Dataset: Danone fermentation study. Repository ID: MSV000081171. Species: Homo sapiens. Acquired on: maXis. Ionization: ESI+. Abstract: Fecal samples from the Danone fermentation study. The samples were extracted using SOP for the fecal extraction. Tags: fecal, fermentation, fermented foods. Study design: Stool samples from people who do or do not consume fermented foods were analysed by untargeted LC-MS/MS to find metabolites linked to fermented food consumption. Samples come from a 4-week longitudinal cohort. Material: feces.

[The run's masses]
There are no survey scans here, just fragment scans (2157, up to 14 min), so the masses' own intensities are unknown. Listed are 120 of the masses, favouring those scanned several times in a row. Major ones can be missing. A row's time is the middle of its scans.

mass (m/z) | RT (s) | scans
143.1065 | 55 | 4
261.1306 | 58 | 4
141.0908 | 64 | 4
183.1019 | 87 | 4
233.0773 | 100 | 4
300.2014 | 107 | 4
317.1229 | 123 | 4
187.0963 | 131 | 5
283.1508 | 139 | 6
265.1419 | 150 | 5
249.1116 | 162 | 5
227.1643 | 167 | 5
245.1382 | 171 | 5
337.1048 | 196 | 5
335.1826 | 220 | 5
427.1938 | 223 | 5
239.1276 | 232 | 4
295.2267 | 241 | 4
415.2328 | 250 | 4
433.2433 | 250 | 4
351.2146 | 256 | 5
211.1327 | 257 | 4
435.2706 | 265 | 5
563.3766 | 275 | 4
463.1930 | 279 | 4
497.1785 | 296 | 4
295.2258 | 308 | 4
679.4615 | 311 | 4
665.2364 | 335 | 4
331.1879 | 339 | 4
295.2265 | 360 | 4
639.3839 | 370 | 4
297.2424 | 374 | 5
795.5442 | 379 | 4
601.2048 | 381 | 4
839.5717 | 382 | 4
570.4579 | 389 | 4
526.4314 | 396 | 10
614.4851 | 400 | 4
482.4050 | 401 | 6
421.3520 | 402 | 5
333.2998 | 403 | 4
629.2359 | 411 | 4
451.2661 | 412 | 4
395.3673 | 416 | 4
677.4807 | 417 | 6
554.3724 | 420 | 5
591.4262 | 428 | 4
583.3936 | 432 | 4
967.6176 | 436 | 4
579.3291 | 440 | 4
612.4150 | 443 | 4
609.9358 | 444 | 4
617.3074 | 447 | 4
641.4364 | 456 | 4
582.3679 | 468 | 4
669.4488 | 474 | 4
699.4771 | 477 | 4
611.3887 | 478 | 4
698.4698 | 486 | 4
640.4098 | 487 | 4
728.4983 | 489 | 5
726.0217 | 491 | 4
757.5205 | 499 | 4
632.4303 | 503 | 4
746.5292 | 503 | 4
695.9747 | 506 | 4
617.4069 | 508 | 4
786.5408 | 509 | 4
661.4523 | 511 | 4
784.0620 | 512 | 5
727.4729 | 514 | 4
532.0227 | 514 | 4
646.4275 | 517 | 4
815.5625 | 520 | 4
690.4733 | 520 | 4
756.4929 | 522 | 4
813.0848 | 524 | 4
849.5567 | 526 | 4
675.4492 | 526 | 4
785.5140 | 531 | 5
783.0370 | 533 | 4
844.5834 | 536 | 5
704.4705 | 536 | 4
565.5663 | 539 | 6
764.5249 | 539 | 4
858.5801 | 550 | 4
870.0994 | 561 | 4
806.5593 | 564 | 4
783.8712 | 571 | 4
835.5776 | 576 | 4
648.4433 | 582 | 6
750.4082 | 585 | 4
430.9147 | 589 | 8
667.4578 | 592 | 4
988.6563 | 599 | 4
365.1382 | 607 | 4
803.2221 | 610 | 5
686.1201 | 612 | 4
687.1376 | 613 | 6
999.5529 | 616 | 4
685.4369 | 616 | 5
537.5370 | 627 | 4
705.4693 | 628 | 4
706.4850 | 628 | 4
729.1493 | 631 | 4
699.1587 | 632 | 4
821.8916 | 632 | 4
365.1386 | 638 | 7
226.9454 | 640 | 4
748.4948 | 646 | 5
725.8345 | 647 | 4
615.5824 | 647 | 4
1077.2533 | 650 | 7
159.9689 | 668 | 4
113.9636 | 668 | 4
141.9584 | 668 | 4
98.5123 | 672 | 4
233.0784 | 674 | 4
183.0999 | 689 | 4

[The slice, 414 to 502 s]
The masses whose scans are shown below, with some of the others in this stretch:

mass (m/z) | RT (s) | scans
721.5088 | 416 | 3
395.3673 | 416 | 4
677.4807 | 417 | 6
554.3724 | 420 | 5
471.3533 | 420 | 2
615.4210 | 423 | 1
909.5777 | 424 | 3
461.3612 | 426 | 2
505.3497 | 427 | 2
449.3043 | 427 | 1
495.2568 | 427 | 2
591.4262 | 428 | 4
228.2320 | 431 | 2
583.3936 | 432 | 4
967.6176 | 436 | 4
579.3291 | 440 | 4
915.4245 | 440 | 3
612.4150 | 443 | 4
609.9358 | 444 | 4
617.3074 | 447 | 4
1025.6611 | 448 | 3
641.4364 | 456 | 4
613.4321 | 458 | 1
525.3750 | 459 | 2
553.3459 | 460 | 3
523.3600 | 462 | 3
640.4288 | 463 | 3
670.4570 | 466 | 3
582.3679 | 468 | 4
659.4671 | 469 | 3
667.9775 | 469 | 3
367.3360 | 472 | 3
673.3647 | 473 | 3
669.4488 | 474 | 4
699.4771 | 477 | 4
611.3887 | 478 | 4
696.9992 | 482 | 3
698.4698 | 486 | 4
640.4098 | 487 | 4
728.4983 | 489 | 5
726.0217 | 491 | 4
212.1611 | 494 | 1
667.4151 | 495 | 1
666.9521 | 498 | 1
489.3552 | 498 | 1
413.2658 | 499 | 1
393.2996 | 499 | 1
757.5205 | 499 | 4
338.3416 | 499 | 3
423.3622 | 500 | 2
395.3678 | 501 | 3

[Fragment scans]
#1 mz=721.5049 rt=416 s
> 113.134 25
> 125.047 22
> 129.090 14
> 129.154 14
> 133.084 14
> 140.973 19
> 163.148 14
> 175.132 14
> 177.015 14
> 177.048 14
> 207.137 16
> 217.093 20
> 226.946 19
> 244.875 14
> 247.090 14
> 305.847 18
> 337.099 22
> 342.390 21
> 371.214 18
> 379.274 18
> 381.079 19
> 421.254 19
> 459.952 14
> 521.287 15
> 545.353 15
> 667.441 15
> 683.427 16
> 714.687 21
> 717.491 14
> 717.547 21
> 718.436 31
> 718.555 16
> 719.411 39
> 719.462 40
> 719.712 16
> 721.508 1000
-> Best ion formula, uncertain: C36H74NaO12+. Another ion of the same compound would help confirm this.

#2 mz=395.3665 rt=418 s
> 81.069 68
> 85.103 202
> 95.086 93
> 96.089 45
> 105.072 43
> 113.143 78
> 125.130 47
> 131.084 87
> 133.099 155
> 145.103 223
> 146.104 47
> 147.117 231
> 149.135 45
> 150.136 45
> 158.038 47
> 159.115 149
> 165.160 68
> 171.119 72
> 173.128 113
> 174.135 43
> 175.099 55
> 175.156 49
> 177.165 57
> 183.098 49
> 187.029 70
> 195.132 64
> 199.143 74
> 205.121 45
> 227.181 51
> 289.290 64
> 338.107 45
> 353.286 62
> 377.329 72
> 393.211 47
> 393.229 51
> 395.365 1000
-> Best ion formula, uncertain: C29H47+.

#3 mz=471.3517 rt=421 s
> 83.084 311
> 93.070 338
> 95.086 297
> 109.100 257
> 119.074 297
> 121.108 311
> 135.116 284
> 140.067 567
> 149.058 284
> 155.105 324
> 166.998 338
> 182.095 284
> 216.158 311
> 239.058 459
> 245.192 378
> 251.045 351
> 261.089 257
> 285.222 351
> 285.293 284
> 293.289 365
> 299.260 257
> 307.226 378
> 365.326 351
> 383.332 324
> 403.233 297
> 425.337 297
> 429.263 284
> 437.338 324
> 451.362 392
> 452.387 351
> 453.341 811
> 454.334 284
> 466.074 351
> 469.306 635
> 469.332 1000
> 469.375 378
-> Mass differences fit H2O to 453.341. By mass alone: 135.116 C10H15+, 109.100 C8H13+, 95.086 C7H11+, 93.070 C7H9+. No formula scored well. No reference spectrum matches.

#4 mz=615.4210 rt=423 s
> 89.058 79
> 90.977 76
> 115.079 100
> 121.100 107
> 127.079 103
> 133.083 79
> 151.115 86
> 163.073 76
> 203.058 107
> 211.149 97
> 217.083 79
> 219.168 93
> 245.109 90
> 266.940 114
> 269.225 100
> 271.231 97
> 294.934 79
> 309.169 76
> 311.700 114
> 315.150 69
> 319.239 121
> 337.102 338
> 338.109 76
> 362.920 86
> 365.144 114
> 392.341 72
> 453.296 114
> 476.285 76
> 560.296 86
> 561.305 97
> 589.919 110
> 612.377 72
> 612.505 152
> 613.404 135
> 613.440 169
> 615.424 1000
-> Best ion formula, uncertain: C35H60NaO7+. This scan alone may not settle the call.

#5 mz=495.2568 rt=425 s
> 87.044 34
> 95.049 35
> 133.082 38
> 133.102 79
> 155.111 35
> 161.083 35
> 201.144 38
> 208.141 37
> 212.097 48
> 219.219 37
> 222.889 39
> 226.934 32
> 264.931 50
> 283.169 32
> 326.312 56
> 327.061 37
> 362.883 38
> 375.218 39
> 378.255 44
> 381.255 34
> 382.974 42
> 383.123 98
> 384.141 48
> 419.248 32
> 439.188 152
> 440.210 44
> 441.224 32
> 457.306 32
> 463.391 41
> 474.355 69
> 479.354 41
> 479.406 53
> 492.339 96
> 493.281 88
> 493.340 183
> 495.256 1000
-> Mass differences fit 3 H2O to 441.224. By mass alone: 95.049 C6H7O+, 87.044 C4H7O2+. No formula scored well. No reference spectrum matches.

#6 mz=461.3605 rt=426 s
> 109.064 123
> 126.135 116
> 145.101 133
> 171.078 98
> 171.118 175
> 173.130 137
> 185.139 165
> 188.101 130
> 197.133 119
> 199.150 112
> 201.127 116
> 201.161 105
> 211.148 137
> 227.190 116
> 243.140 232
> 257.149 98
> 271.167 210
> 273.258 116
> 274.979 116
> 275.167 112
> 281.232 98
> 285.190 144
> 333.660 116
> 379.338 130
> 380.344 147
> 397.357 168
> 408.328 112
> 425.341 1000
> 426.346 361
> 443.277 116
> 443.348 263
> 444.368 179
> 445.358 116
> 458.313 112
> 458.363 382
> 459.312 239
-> Best ion formula, uncertain: C29H49O4+.

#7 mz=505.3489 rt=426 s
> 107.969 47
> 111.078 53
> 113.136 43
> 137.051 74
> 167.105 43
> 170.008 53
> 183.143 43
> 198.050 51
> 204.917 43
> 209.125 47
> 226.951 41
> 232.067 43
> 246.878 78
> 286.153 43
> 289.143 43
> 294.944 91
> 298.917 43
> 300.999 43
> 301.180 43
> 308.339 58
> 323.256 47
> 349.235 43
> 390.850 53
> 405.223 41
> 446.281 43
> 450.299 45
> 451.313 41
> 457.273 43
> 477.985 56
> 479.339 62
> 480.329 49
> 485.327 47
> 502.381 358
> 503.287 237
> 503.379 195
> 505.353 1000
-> Best ion formula, uncertain: C30H49O6+. This scan alone may not settle the call.

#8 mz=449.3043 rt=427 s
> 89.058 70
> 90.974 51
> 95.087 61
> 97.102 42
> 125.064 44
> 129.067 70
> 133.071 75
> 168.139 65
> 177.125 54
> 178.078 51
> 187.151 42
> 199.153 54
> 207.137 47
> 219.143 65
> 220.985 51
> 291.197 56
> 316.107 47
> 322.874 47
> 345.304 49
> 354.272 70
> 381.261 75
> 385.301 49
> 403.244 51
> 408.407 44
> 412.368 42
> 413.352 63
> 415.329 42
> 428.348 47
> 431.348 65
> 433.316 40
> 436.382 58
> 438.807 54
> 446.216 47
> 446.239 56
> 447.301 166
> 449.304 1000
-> By mass alone: 168.139 C10H18NO+, 97.102 C7H13+. No formula scored well. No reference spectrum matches.

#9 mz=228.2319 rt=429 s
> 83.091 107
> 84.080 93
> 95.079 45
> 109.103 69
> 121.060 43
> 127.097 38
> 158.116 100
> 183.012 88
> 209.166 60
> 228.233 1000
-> Ion formula C14H30NO+; adduct and structure open. This scan alone may not settle the call.

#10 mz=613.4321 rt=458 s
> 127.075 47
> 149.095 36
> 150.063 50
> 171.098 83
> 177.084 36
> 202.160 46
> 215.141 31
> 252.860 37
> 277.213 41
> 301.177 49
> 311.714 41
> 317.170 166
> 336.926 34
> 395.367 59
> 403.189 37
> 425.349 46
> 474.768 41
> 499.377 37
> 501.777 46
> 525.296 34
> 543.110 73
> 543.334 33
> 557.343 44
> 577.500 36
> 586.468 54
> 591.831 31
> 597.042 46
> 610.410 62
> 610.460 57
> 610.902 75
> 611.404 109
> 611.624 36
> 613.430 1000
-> Best ion formula, uncertain: C32H62NaO9+. Another ion of the same compound would help confirm this.

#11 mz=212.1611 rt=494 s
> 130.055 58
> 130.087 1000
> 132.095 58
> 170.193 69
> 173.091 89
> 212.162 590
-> No formula scored well. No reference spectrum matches.

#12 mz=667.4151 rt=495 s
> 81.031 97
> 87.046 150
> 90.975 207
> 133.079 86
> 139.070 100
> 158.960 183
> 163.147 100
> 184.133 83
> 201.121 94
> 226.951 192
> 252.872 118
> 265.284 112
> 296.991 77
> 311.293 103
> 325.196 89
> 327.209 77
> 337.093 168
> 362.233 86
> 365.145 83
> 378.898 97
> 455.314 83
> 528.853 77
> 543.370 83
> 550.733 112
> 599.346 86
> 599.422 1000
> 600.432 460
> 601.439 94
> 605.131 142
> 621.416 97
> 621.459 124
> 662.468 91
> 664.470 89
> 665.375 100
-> Best ion formula, uncertain: C38H60NaO8+. This scan alone may not settle the call. Some main peaks are unassigned, so the spectrum may be mixed.

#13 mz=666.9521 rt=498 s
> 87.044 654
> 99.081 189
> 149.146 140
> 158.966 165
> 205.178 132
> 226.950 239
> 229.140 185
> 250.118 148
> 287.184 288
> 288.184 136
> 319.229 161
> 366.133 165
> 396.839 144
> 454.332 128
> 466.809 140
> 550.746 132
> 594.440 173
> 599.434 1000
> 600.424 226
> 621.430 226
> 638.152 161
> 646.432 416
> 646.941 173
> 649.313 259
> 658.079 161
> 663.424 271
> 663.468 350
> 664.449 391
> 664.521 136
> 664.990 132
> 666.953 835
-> By mass alone: 99.081 C6H11O+, 87.044 C4H7O2+. No formula scored well. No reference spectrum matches.

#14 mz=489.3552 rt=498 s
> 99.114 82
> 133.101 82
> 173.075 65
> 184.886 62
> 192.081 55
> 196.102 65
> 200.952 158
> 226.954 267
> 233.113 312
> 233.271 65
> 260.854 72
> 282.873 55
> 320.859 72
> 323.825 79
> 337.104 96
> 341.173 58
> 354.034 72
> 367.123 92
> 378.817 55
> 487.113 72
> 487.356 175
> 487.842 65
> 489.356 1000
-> Ion formula C28H50NaO5+; adduct and structure open. This scan alone may not settle the call.

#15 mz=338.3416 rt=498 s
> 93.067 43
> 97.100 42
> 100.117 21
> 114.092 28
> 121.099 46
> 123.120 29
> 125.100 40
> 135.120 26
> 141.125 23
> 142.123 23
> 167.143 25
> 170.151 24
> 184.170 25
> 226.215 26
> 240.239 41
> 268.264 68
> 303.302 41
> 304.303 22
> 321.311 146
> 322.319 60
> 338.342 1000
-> Ion formula C22H44NO+; adduct and structure open.

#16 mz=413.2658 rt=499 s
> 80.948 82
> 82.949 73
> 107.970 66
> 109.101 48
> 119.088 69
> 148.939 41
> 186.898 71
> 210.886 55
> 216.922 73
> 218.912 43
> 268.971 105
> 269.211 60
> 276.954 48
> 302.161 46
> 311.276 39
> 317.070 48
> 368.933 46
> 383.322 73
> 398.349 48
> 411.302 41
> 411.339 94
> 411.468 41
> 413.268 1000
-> Ion formula C24H38NaO4+; adduct and structure open. This scan alone may not settle the call.

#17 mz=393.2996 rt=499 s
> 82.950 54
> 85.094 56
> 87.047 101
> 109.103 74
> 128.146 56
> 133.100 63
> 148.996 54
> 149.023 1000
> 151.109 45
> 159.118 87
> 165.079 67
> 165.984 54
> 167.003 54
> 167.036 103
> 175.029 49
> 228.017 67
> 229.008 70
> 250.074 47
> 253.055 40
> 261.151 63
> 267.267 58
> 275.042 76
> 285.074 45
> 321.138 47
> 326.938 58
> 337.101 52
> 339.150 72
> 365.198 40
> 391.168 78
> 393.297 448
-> Best ion formula, uncertain: C24H41O4+. (p = 0.87).
Assigned peaks:
  149.023 C8H5O3+
  267.267 C18H35O+
  393.297 C24H41O4+ (precursor)
Possible structures for C24H40O4 [M+H]+ (probability):
  0.07 Hyodeoxycholic acid, CC(CCC(=O)O)C1CCC2C3CC(O)C4CC(O)CCC4(C)C3CCC12C
  0.05 CCC1(OO)C(C)CC2C3CCC4CC(OC(C)=O)CCC4(C)C3CCC21C
  0.04 ChenoDeoxyCholic acid, CC(CCC(=O)O)C1CCC2C3C(O)CC4CC(O)CCC4(C)C3CCC12C
  0.84 none of these

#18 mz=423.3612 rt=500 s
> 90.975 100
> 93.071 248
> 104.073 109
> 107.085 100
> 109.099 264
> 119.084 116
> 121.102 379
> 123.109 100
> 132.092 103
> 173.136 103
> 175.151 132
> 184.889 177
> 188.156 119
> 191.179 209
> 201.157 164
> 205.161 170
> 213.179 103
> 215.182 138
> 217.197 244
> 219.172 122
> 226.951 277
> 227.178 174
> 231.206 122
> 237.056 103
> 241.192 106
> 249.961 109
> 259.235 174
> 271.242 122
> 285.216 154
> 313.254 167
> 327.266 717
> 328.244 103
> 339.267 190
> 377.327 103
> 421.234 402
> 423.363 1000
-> Best ion formula, uncertain: C30H47O+.

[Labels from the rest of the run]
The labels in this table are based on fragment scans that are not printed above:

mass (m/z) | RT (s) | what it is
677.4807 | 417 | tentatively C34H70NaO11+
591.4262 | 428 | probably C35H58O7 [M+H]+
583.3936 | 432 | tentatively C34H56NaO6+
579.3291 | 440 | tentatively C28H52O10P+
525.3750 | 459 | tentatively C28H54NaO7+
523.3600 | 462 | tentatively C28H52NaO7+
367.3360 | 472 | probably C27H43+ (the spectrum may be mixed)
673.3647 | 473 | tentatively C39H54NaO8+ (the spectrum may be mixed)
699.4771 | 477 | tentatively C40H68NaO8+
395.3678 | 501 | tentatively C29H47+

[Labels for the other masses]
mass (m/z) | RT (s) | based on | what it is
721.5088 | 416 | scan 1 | tentatively C36H74NaO12+
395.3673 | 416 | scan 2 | tentatively C29H47+
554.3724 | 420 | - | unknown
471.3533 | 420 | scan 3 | unknown
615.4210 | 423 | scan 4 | tentatively C35H60NaO7+
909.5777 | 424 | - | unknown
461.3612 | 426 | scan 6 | tentatively C29H49O4+
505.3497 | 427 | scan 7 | tentatively C30H49O6+
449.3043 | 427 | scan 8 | unknown
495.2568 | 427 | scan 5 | unknown
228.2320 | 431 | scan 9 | probably C14H30NO+
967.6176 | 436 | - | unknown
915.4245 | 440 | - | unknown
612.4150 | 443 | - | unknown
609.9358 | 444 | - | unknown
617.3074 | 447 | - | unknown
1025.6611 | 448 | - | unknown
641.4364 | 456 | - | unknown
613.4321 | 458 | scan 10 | tentatively C32H62NaO9+
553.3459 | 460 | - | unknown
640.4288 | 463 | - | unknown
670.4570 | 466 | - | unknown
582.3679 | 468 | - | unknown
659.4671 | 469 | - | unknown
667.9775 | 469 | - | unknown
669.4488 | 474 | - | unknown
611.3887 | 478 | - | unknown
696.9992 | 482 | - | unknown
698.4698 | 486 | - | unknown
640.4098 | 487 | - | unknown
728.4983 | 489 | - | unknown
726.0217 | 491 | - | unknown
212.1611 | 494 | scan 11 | unknown
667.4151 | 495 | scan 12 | tentatively C38H60NaO8+ (the spectrum may be mixed)
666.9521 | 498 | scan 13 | unknown
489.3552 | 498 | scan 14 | probably C28H50NaO5+
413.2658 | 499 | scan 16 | probably C24H38NaO4+
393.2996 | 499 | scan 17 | tentatively C24H41O4+
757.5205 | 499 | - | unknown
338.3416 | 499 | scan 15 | probably C22H44NO+
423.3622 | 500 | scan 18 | tentatively C30H47O+